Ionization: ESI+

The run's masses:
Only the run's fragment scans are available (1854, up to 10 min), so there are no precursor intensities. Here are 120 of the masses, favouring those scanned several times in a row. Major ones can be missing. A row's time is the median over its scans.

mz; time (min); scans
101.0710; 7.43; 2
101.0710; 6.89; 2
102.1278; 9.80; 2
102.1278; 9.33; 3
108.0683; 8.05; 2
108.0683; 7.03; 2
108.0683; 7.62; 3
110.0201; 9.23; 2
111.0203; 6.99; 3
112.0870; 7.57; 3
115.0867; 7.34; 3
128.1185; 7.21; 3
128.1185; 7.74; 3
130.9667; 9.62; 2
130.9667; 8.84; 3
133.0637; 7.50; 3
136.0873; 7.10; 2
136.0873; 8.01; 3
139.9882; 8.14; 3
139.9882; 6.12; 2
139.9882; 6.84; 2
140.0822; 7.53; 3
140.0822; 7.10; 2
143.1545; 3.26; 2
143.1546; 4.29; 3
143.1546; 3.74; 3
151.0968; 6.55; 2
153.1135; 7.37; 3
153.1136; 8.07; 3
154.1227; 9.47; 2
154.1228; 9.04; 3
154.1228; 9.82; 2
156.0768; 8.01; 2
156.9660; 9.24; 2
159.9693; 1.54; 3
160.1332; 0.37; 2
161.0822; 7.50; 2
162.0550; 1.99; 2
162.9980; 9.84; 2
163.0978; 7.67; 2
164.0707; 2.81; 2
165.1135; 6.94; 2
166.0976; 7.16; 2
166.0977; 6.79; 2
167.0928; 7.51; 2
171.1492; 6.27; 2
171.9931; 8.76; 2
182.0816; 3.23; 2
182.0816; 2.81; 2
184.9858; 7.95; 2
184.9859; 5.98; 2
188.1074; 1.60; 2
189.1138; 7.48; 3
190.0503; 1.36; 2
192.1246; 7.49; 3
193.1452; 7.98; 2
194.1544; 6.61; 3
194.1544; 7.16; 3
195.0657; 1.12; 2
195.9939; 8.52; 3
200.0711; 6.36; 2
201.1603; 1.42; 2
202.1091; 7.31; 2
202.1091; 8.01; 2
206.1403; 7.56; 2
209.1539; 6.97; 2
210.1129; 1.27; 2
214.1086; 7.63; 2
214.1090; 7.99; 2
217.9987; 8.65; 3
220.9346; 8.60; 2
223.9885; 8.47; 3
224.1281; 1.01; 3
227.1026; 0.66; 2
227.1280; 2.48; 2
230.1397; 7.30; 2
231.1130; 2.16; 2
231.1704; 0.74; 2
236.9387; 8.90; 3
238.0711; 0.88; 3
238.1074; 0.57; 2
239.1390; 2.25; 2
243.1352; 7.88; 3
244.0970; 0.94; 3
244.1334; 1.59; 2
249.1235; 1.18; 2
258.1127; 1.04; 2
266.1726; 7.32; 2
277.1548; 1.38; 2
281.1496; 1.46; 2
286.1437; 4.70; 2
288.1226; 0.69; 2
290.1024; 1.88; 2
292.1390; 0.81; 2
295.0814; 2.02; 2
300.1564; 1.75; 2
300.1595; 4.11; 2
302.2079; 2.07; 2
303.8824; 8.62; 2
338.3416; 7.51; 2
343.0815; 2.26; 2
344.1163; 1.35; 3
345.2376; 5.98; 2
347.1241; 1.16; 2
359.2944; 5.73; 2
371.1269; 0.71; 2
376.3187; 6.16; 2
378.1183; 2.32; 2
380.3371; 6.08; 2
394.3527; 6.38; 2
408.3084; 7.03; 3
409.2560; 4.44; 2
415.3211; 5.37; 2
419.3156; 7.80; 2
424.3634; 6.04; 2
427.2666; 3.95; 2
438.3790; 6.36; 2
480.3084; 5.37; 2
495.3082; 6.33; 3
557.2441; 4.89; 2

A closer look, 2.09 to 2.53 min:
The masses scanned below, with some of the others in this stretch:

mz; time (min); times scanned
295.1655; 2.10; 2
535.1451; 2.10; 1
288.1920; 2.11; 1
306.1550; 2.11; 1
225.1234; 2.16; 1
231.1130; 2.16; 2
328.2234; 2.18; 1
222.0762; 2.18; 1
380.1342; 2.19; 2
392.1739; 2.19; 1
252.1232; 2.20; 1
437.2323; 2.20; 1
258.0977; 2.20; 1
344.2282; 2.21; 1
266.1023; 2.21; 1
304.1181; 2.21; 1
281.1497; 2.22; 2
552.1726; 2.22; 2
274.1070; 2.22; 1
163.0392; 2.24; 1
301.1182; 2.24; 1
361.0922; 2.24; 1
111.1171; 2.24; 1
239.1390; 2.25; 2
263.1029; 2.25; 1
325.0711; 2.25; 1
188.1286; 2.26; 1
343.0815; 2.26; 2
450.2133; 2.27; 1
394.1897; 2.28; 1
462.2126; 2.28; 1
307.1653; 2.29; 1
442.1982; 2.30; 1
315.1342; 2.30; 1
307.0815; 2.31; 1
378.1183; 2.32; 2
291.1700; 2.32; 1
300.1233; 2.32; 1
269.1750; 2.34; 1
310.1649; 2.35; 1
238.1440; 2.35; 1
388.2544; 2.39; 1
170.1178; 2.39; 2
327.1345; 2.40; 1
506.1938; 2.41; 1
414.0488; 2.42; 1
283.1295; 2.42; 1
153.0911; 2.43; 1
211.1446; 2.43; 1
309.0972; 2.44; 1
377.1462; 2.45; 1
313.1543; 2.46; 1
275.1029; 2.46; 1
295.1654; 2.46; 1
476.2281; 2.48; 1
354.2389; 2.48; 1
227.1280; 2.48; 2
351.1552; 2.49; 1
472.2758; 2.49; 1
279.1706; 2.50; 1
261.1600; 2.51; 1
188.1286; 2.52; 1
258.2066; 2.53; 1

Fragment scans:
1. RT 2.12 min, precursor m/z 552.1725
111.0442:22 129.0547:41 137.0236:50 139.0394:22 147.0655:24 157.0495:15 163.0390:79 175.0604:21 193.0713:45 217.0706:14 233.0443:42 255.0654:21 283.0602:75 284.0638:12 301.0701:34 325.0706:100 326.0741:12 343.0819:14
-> Tentative composition C25H30NO13+. Estimated probability 0.56.
Peak formulas, by exact mass: 343.0819 C18H15O7+; 325.0706 C18H13O6+; 301.0701 C16H13O6+; 283.0602 C16H11O5+; 255.0654 C15H11O4+; 233.0443 C12H9O5+; 217.0706 C9H13O6+; 193.0713 C7H13O6+; 175.0604 C7H11O5+; 163.0390 C9H7O3+; 157.0495 C7H9O4+; 147.0655 C6H11O4+; 139.0394 C7H7O3+; 137.0236 C7H5O3+; 129.0547 C6H9O3+; 111.0442 C6H7O2+

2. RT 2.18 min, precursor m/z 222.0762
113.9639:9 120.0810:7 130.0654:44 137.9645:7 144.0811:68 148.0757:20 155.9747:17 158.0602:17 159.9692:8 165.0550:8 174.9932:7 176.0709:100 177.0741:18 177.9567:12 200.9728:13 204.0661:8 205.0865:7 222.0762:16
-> Likely formula C11H11NO4 ([M+H]+, ion C11H12NO4+). Estimated probability 0.91.
Peak formulas, by exact mass: 222.0762 precursor; 204.0661 C11H10NO3+ (H2O lost); 176.0709 C10H10NO2+ (CH2O2 lost); 165.0550 C9H9O3+ (C2H3NO lost); 158.0602 C10H8NO+ (CH2O2 + H2O lost); 148.0757 C9H10NO+ (C2H2O3 lost); 144.0811 C10H10N+ (CH2O4 lost); 130.0654 C9H8N+ (C2H4O4 lost); 120.0810 C8H10N+

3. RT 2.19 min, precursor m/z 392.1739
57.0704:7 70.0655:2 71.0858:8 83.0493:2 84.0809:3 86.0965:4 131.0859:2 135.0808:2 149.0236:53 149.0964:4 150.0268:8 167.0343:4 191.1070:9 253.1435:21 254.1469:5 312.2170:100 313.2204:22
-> Mass differences fit SO3 to 312.2170. Candidate ion formulas, none certain: C17H30NO7S+, score 0.63. If C17H30NO7S+: assigned product ions: 312.2170 C17H30NO4+, 253.1435 C14H21O4+, 191.1070 C12H15O2+, 149.0964 C10H13O+, 149.0236 C8H5O3+, 86.0965 C5H12N+, 71.0858 C5H11+, 57.0704 C4H9+. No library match.

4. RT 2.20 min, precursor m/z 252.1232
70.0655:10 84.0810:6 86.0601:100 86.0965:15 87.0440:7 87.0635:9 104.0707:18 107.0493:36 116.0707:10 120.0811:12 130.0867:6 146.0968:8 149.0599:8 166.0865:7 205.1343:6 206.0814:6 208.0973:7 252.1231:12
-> The ion is C13H18NO4+. Estimated probability 1.00.
Peak formulas, by exact mass: 252.1231 precursor; 208.0973 C11H14NO3+ (C2H4O lost); 206.0814 C11H12NO3+ (C2H6O lost); 166.0865 C9H12NO2+ (C4H6O2 lost); 149.0599 C9H9O2+; 146.0968 C10H12N+; 130.0867 C6H12NO2+; 120.0811 C8H10N+; 116.0707 C5H10NO2+; 107.0493 C7H7O+; 104.0707 C4H10NO2+; 87.0440 C4H7O2+; 86.0965 C5H12N+; 86.0601 C4H8NO+; 84.0810 C5H10N+; 70.0655 C4H8N+

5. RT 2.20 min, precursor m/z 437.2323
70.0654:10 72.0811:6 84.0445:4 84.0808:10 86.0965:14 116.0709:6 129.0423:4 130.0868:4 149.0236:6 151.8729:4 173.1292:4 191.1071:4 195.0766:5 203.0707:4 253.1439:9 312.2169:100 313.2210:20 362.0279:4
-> Low-mass fragments fit 116.0709 C5H10NO2+, 86.0965 C5H12N+, 84.0808 C5H10N+, 72.0811 C4H10N+, 70.0654 C4H8N+. No confident formula. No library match.

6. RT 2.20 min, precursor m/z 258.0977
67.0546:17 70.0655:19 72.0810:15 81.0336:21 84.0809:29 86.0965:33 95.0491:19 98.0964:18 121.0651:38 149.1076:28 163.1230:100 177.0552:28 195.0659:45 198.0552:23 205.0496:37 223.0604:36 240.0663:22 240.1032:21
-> The ion is C11H16NO6+. A better scan would help confirm this. Estimated probability 0.91.
Peak formulas, by exact mass: 223.0604 C11H11O5+ (H2O + NH3 lost); 205.0496 C11H9O4+ (2 H2O + NH3 lost); 195.0659 C10H11O4+ (CH5NO2 lost); 177.0552 C10H9O3+; 121.0651 C8H9O+; 95.0491 C6H7O+; 81.0336 C5H5O+; 67.0546 C5H7+

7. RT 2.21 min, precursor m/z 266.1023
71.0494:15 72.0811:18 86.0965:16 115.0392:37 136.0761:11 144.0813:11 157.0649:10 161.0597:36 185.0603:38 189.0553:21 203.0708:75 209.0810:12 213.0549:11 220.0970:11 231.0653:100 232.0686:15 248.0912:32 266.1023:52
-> The ion is C13H16NO5+. Estimated probability 1.00.
Peak formulas, by exact mass: 266.1023 precursor; 248.0912 C13H14NO4+ (H2O lost); 231.0653 C13H11O4+ (H2O + NH3 lost); 220.0970 C12H14NO3+ (CH2O2 lost); 213.0549 C13H9O3+ (2 H2O + NH3 lost); 209.0810 C11H13O4+ (C2H3NO lost); 203.0708 C12H11O3+ (CH5NO2 lost); 189.0553 C11H9O3+ (C2H7NO2 lost); 185.0603 C12H9O2+; 161.0597 C10H9O2+; 157.0649 C11H9O+; 144.0813 C10H10N+; 136.0761 C8H10NO+; 115.0392 C5H7O3+; 86.0965 C5H12N+; 72.0811 C4H10N+; 71.0494 C4H7O+

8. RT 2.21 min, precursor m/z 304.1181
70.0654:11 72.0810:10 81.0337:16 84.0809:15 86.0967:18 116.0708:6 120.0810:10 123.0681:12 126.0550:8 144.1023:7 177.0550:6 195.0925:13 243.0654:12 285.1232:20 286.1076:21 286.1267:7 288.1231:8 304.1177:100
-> Tentative composition C16H18NO5+. Estimated probability 0.90.
Peak formulas, by exact mass: 304.1177 precursor; 286.1076 C16H16NO4+ (H2O lost); 243.0654 C14H11O4+ (C2H7NO lost); 177.0550 C10H9O3+; 126.0550 C6H8NO2+; 123.0681 C7H9NO+•; 120.0810 C8H10N+; 116.0708 C5H10NO2+; 86.0967 C5H12N+; 84.0809 C5H10N+; 81.0337 C5H5O+; 72.0810 C4H10N+; 70.0654 C4H8N+

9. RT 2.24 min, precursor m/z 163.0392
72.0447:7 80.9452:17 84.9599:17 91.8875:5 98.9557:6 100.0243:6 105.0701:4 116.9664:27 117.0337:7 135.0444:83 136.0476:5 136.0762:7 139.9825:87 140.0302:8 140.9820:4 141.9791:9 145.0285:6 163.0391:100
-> Tentative composition C9H7O3+.

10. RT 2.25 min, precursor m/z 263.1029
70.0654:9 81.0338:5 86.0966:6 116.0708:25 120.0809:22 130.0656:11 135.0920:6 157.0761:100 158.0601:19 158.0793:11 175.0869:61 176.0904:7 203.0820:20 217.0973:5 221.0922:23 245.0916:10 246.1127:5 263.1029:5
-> Likely formula C13H14N2O4 ([M+H]+, ion C13H15N2O4+). Estimated probability 0.96.
Peak formulas, by exact mass: 263.1029 precursor; 245.0916 C13H13N2O3+ (H2O lost); 221.0922 C11H13N2O3+ (C2H2O lost); 217.0973 C12H13N2O2+ (CH2O2 lost); 203.0820 C11H11N2O2+ (C2H4O2 lost); 175.0869 C10H11N2O+ (C3H4O3 lost); 158.0601 C10H8NO+; 157.0761 C10H9N2+; 135.0920 C8H11N2+; 130.0656 C9H8N+; 120.0809 C8H10N+; 116.0708 C5H10NO2+; 81.0338 C5H5O+; 70.0654 C4H8N+

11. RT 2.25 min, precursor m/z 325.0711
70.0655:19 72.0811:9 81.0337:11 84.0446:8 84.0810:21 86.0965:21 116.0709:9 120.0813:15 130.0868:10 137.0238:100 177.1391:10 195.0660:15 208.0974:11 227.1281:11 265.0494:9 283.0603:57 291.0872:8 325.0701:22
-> Mass differences fit C2H2O to 283.0603. Low-mass fragments fit 130.0868 C6H12NO2+, 120.0813 C8H10N+, 116.0709 C5H10NO2+, 86.0965 C5H12N+, 84.0810 C5H10N+, 84.0446 C4H6NO+, 81.0337 C5H5O+, 72.0811 C4H10N+, 70.0655 C4H8N+. No confident formula. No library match.

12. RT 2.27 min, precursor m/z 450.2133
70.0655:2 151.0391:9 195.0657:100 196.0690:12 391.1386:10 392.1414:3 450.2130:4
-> Likely formula C23H32NO8 ([M]+, ion C23H32NO8+). Estimated probability 0.85.
Ranked candidates for C23H32NO8 [M]+: COc1cc(C(O)C(CO)Oc2ccc(C(=O)OCC[N+](C)(C)C)cc2OC)ccc1O (in silico), p=0.20; not listed, p=0.80
Peak formulas, by exact mass: 450.2130 precursor; 391.1386 C20H23O8+ (C3H9N lost); 195.0657 C10H11O4+; 151.0391 C8H7O3+

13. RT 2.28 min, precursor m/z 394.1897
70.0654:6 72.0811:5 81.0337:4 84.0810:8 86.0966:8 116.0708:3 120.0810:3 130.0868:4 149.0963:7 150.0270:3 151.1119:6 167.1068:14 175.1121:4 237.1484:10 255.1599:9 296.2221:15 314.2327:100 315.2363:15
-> Mass differences fit SO3 to 314.2327. Low-mass fragments fit 151.1119 C10H15O+, 149.0963 C10H13O+, 86.0966 C5H12N+, 84.0810 C5H10N+, 70.0654 C4H8N+. Candidate ion formulas, none certain: C17H32NO7S+, score 0.34. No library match.

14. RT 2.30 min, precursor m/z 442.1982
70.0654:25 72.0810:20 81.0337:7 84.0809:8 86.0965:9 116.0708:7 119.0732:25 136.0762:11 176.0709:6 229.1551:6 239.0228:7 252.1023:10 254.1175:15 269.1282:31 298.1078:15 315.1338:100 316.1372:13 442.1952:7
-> Likely formula C23H27N3O6 ([M+H]+, ion C23H28N3O6+). Estimated probability 0.96. Likely class: Carboxylic acids and derivatives.
Ranked candidates for C23H27N3O6 [M+H]+: CC(C)C1NC(=O)C(N)Cc2ccc(O)c(c2)Oc2ccc(cc2)CC(C(=O)O)NC1=O (in silico), p=0.17; CCCC1NC(=O)C(N)Cc2ccc(O)c(c2)Oc2ccc(cc2)CC(C(=O)O)NC1=O (in silico), p=0.03; not listed, p=0.80
Peak formulas, by exact mass: 442.1952 precursor; 315.1338 C17H19N2O4+; 298.1078 C17H16NO4+; 269.1282 C16H17N2O2+; 254.1175 C16H16NO2+; 252.1023 C16H14NO2+; 229.1551 C11H21N2O3+; 176.0709 C10H10NO2+; 136.0762 C8H10NO+; 119.0732 C8H9N+•; 116.0708 C5H10NO2+; 86.0965 C5H12N+; 84.0809 C5H10N+; 81.0337 C5H5O+; 72.0810 C4H10N+; 70.0654 C4H8N+

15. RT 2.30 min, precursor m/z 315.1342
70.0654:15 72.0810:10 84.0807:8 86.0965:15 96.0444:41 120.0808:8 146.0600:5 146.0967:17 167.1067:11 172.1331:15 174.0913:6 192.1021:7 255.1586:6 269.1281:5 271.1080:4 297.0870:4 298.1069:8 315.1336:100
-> Tentative composition C17H19N2O4+. Estimated probability 0.87.
Peak formulas, by exact mass: 315.1336 precursor; 298.1069 C17H16NO4+ (NH3 lost); 271.1080 C15H15N2O3+ (C2H4O lost); 269.1281 C16H17N2O2+ (CH2O2 lost); 192.1021 C11H14NO2+; 174.0913 C11H12NO+; 167.1067 C10H15O2+; 146.0967 C10H12N+; 146.0600 C9H8NO+; 120.0808 C8H10N+; 96.0444 C5H6NO+; 86.0965 C5H12N+; 84.0807 C5H10N+; 72.0810 C4H10N+; 70.0654 C4H8N+

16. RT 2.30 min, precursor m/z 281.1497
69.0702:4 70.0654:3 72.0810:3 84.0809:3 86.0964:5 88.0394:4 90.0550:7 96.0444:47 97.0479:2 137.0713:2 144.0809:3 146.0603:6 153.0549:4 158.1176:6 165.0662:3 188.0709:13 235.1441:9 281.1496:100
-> Likely formula C14H20N2O4 ([M+H]+, ion C14H21N2O4+). Estimated probability 0.81.
Ranked candidates for C14H20N2O4 [M+H]+: 3-methyl-2-(2-pyridin-3-yloxypropanoylamino)pentanoic acid, CCC(C)C(NC(=O)C(C)Oc1cccnc1)C(=O)O, p=0.19; not listed, p=0.81
Peak formulas, by exact mass: 281.1496 precursor; 235.1441 C13H19N2O2+ (CH2O2 lost); 188.0709 C11H10NO2+; 165.0662 C8H9N2O2+; 158.1176 C8H16NO2+; 153.0549 C8H9O3+; 146.0603 C9H8NO+; 144.0809 C10H10N+; 137.0713 C7H9N2O+; 96.0444 C5H6NO+; 90.0550 C3H8NO2+; 88.0394 C3H6NO2+; 86.0964 C5H12N+; 84.0809 C5H10N+; 72.0810 C4H10N+; 70.0654 C4H8N+; 69.0702 C5H9+

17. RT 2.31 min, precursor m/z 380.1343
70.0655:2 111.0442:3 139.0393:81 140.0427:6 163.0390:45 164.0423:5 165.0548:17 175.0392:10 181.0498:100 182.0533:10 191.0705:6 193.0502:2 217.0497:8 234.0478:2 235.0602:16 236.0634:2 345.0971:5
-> Likely formula C18H18O8 ([M+NH4]+, ion C18H22NO8+). Estimated probability 0.97.
Peak formulas, by exact mass: 345.0971 C18H17O7+ (H2O + NH3 lost); 235.0602 C12H11O5+; 217.0497 C12H9O4+; 191.0705 C11H11O3+; 181.0498 C9H9O4+; 175.0392 C10H7O3+; 165.0548 C9H9O3+; 163.0390 C9H7O3+; 139.0393 C7H7O3+

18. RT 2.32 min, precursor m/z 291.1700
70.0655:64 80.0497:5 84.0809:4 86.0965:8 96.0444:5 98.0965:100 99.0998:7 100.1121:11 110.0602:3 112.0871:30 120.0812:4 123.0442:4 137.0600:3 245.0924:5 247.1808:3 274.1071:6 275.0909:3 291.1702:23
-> Likely formula C16H22N2O3 ([M+H]+, ion C16H23N2O3+). Estimated probability 0.91.
Ranked candidates for C16H22N2O3 [M+H]+: CN1CCCCC1C(=O)NC(Cc1ccccc1)C(=O)O, p=0.05; 2-(azepane-2-carbonylamino)-3-phenylpropanoic acid, O=C(O)C(Cc1ccccc1)NC(=O)C1CCCCCN1, p=0.05; not listed, p=0.90
Peak formulas, by exact mass: 291.1702 precursor; 100.1121 C6H14N+; 98.0965 C6H12N+; 96.0444 C5H6NO+; 86.0965 C5H12N+; 80.0497 C5H6N+; 70.0655 C4H8N+

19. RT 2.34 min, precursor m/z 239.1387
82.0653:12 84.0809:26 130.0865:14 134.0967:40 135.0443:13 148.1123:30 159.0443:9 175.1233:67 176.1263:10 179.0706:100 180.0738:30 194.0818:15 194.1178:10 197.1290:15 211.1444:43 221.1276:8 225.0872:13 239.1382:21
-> Likely formula C12H18N2O3 ([M+H]+, ion C12H19N2O3+). Estimated probability 0.73.
Peak formulas, by exact mass: 239.1382 precursor; 211.1444 C11H19N2O2+ (CO lost); 197.1290 C10H17N2O2+ (C2H2O lost); 194.1178 C11H16NO2+ (CH3NO lost); 194.0818 C10H12NO3+ (C2H7N lost); 179.0706 C10H11O3+ (C2H8N2 lost); 175.1233 C11H15N2+ (CH2O2 + H2O lost); 148.1123 C10H14N+ (C2H5NO3 lost); 135.0443 C8H7O2+; 134.0967 C9H12N+; 130.0865 C6H12NO2+; 84.0809 C5H10N+; 82.0653 C5H8N+

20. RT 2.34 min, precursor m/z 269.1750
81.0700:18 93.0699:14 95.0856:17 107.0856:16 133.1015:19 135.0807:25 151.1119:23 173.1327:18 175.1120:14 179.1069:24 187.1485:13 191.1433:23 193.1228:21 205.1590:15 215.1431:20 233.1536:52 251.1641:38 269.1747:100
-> Likely formula C15H24O4 ([M+H]+, ion C15H25O4+). Estimated probability 0.89.
Ranked candidates for C15H24O4 [M+H]+: Deoxydihydro-artemisinin, CC1CCC2C(C)C(O)OC3OC4(C)CCC1C32O4, p=0.10; CC1CCC2C(C)COC3OC4(C)CCC1C32OO4, p=0.03; not listed, p=0.87
Peak formulas, by exact mass: 269.1747 precursor; 251.1641 C15H23O3+ (H2O lost); 233.1536 C15H21O2+ (2 H2O lost); 215.1431 C15H19O+ (3 H2O lost); 205.1590 C14H21O+ (CH2O2 + H2O lost); 193.1228 C12H17O2+ (C3H8O2 lost); 191.1433 C13H19O+ (C2H6O3 lost); 187.1485 C14H19+; 179.1069 C11H15O2+ (C4H10O2 lost); 175.1120 C12H15O+; 173.1327 C13H17+; 151.1119 C10H15O+; 135.0807 C9H11O+; 133.1015 C10H13+; 107.0856 C8H11+; 95.0856 C7H11+; 93.0699 C7H9+; 81.0700 C6H9+

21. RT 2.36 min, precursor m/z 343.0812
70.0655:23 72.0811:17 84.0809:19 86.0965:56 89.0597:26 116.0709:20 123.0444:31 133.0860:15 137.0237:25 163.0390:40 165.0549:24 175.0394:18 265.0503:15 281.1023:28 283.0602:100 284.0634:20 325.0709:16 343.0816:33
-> Mass differences fit H2O to 325.0709, C2H4O2 to 283.0602. Low-mass fragments fit 133.0860 C6H13O3+, 123.0444 C7H7O2+, 116.0709 C5H10NO2+, 89.0597 C4H9O2+, 86.0965 C5H12N+, 84.0809 C5H10N+, 72.0811 C4H10N+, 70.0655 C4H8N+. No confident formula. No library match.

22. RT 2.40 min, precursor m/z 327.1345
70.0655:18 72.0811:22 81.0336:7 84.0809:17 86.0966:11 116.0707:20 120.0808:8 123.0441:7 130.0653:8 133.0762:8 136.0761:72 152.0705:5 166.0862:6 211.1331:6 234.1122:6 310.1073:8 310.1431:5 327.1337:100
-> Level 4: C18H18N2O4 | [M+H]+.
Peak formulas, by exact mass: 327.1337 precursor; 310.1073 C18H16NO4+ (NH3 lost); 234.1122 C13H16NO3+ (C5H3NO lost); 166.0862 C9H12NO2+; 152.0705 C8H10NO2+; 136.0761 C8H10NO+; 133.0762 C8H9N2+; 130.0653 C9H8N+; 123.0441 C7H7O2+; 120.0808 C8H10N+; 116.0707 C5H10NO2+; 86.0966 C5H12N+; 84.0809 C5H10N+; 81.0336 C5H5O+; 72.0811 C4H10N+; 70.0655 C4H8N+

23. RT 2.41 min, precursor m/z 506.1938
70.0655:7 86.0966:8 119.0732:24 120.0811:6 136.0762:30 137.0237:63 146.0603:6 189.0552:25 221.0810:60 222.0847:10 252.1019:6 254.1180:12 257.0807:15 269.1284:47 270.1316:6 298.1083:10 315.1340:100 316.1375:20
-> Likely formula C27H27N3O7 ([M+H]+, ion C27H28N3O7+). A better scan would help confirm this. Estimated probability 0.74.
Peak formulas, by exact mass: 315.1340 C17H19N2O4+; 298.1083 C17H16NO4+; 269.1284 C16H17N2O2+; 257.0807 C15H13O4+; 254.1180 C16H16NO2+; 252.1019 C16H14NO2+; 221.0810 C12H13O4+; 189.0552 C11H9O3+; 146.0603 C9H8NO+; 137.0237 C7H5O3+; 136.0762 C8H10NO+; 120.0811 C8H10N+; 119.0732 C8H9N+•; 86.0966 C5H12N+; 70.0655 C4H8N+

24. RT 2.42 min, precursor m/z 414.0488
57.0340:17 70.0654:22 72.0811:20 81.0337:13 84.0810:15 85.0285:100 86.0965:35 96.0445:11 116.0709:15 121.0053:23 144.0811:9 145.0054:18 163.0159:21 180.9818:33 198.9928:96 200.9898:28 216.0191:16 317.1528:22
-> The ion is C12H23Cl3NO8+. Estimated probability 1.00.
Peak formulas, by exact mass: 216.0191 C6H12Cl2NO3+; 198.9928 C6H9Cl2O3+; 180.9818 C6H7Cl2O2+; 163.0159 C6H8ClO3+; 145.0054 C6H6ClO2+; 121.0053 C4H6ClO2+; 85.0285 C4H5O2+; 81.0337 C5H5O+; 57.0340 C3H5O+

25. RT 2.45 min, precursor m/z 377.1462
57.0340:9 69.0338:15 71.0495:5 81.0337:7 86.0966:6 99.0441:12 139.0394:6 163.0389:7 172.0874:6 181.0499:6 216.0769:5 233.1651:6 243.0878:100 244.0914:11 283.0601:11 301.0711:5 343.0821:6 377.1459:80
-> Level 3: C17H20N4O6 | [M+H]+ | Riboflavin or isomer | c1(=O)nc(O)c2nc3cc(C)c(C)cc3n(CC(O)C(O)C(O)CO)c-2n1.
Peak formulas, by exact mass: 377.1459 precursor; 243.0878 C12H11N4O2+; 216.0769 C11H10N3O2+; 172.0874 C10H10N3+; 99.0441 C5H7O2+; 81.0337 C5H5O+; 71.0495 C4H7O+; 69.0338 C4H5O+; 57.0340 C3H5O+

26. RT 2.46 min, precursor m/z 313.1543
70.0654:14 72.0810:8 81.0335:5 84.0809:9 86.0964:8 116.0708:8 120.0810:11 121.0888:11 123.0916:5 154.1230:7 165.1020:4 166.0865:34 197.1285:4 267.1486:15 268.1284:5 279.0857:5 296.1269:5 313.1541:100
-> Likely formula C18H20N2O3 ([M+H]+, ion C18H21N2O3+). Estimated probability 0.93. Likely class: Carboxylic acids and derivatives.
Ranked candidates for C18H20N2O3 [M+H]+: Phe-Phe, NC(Cc1ccccc1)C(=O)NC(Cc1ccccc1)C(=O)O, p=0.14; not listed, p=0.86
Peak formulas, by exact mass: 313.1541 precursor; 267.1486 C17H19N2O+ (CH2O2 lost); 197.1285 C10H17N2O2+; 166.0865 C9H12NO2+; 165.1020 C9H13N2O+; 154.1230 C9H16NO+; 123.0916 C7H11N2+; 121.0888 C8H11N+•; 120.0810 C8H10N+; 116.0708 C5H10NO2+; 86.0964 C5H12N+; 84.0809 C5H10N+; 81.0335 C5H5O+; 72.0810 C4H10N+; 70.0654 C4H8N+

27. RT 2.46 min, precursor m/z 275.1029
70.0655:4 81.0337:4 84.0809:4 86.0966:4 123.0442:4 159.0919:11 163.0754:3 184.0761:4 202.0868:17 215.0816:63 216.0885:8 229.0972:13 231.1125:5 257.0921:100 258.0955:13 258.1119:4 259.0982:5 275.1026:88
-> Likely formula C14H14N2O4 ([M+H]+, ion C14H15N2O4+). Estimated probability 0.94.
Ranked candidates for C14H14N2O4 [M+H]+: O=C(O)CC1NC(C(=O)O)Cc2c1[nH]c1ccccc21 (in silico), p=0.13; CC1(C(=O)O)NC(C(=O)O)Cc2c1[nH]c1ccccc21, p=0.03; not listed, p=0.84
Peak formulas, by exact mass: 275.1026 precursor; 257.0921 C14H13N2O3+ (H2O lost); 231.1125 C13H15N2O2+ (CO2 lost); 229.0972 C13H13N2O2+ (CH2O2 lost); 215.0816 C12H11N2O2+ (C2H4O2 lost); 202.0868 C12H12NO2+ (C2H3NO2 lost); 184.0761 C12H10NO+ (C2H5NO3 lost); 159.0919 C10H11N2+; 70.0655 C4H8N+

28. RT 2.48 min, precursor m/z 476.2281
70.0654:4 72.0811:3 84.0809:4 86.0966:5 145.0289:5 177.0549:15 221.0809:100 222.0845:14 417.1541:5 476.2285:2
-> Tentative composition C25H34NO8+. Estimated probability 0.62.
Peak formulas, by exact mass: 476.2285 precursor; 417.1541 C22H25O8+ (C3H9N lost); 221.0809 C12H13O4+; 177.0549 C10H9O3+; 145.0289 C9H5O2+; 86.0966 C5H12N+; 84.0809 C5H10N+

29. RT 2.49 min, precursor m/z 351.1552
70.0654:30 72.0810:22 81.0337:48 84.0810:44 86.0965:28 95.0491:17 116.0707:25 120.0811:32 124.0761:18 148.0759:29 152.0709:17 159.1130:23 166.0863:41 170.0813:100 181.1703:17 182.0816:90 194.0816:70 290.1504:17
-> Formula C17H22N2O6 ([M+H]+), rings plus double bonds: 8. No structure assigned.
Peak formulas, by exact mass: 194.0816 C10H12NO3+; 182.0816 C9H12NO3+; 170.0813 C8H12NO3+; 166.0863 C9H12NO2+; 159.1130 C7H15N2O2+; 152.0709 C8H10NO2+; 148.0759 C9H10NO+; 124.0761 C7H10NO+; 120.0811 C8H10N+; 116.0707 C5H10NO2+; 95.0491 C6H7O+; 86.0965 C5H12N+; 84.0810 C5H10N+; 81.0337 C5H5O+; 72.0810 C4H10N+; 70.0654 C4H8N+

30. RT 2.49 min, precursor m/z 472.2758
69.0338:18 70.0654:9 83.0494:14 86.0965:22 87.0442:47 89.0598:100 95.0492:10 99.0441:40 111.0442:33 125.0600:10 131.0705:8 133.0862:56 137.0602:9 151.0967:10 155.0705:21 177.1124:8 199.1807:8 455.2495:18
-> The ion is C20H42NO11+. Estimated probability 0.97.
Peak formulas, by exact mass: 455.2495 C20H39O11+ (NH3 lost); 177.1124 C8H17O4+; 155.0705 C8H11O3+; 151.0967 C6H15O4+; 137.0602 C8H9O2+; 133.0862 C6H13O3+; 131.0705 C6H11O3+; 125.0600 C7H9O2+; 111.0442 C6H7O2+; 99.0441 C5H7O2+; 95.0492 C6H7O+; 89.0598 C4H9O2+; 87.0442 C4H7O2+; 83.0494 C5H7O+; 69.0338 C4H5O+

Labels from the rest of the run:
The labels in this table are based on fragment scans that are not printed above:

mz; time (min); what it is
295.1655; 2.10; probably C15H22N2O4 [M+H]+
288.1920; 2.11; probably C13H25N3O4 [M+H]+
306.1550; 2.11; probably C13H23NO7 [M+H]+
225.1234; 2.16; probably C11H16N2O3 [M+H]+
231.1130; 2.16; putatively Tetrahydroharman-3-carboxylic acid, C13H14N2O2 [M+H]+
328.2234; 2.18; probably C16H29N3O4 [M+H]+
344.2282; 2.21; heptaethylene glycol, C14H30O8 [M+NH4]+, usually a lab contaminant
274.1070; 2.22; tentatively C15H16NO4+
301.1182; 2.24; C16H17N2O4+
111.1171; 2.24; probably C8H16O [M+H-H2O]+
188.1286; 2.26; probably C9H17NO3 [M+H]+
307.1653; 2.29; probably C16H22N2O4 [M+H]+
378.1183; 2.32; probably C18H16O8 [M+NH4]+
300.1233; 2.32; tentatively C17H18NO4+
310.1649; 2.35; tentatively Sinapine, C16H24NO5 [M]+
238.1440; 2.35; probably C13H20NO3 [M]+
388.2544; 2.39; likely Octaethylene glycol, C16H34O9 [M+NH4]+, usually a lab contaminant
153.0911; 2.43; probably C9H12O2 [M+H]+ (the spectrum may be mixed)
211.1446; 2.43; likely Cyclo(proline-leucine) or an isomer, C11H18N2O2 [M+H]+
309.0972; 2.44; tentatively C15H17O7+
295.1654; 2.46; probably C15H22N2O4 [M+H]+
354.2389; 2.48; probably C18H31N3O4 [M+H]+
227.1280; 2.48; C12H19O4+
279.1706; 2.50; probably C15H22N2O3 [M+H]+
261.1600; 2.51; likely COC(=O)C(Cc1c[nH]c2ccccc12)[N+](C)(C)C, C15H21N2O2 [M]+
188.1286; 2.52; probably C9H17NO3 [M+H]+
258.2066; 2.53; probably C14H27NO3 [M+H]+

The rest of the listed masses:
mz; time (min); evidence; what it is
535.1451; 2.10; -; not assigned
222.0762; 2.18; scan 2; probably C11H11NO4 [M+H]+
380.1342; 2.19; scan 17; probably C18H18O8 [M+NH4]+
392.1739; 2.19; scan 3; not assigned
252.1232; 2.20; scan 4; C13H18NO4+
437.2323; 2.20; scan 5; not assigned
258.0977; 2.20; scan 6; probably C11H16NO6+
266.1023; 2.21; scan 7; C13H16NO5+
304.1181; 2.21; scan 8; tentatively C16H18NO5+
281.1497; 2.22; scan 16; probably C14H20N2O4 [M+H]+
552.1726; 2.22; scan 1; tentatively C25H30NO13+
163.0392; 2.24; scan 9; tentatively C9H7O3+
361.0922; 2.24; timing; probably [M+H]+ of the molecule that gives 378.1183 (C18H16O8)
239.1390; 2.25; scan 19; probably C12H18N2O3 [M+H]+
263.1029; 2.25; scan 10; probably C13H14N2O4 [M+H]+
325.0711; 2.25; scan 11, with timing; probably [M+H-2H2O]+ of the molecule that gives 378.1183 (C18H16O8)
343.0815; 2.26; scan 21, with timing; probably [M+H-H2O]+ of the molecule that gives 378.1183 (C18H16O8)
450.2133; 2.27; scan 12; probably C23H32NO8 [M]+
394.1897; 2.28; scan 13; not assigned
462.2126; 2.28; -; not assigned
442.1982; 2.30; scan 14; probably C23H27N3O6 [M+H]+
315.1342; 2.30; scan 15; tentatively C17H19N2O4+
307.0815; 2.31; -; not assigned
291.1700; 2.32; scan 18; probably C16H22N2O3 [M+H]+
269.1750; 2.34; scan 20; probably C15H24O4 [M+H]+
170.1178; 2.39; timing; probably [M+NH4]+ of the molecule that gives 153.0911 (C9H12O2)
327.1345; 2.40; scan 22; probably C18H18N2O4 [M+H]+
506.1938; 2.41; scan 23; probably C27H27N3O7 [M+H]+
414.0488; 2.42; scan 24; C12H23Cl3NO8+
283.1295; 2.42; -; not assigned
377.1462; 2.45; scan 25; tentatively Riboflavin or an isomer, C17H20N4O6 [M+H]+
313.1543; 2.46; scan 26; probably C18H20N2O3 [M+H]+
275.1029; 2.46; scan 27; probably C14H14N2O4 [M+H]+
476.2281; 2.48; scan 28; tentatively C25H34NO8+
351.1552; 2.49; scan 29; probably C17H22N2O6 [M+H]+
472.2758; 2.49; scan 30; C20H42NO11+, in a PEG-type series, so probably a contaminant

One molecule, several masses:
- At 2.32 min, 4 masses probably come from one molecule, C18H16O8: 378.1183 [M+NH4]+, 361.0922 [M+H]+, 343.0815 [M+H-H2O]+ and 325.0711 [M+H-2H2O]+.
- At 2.43 min, 2 masses probably come from one molecule, C9H12O2: 153.0911 [M+H]+ and 170.1178 [M+NH4]+.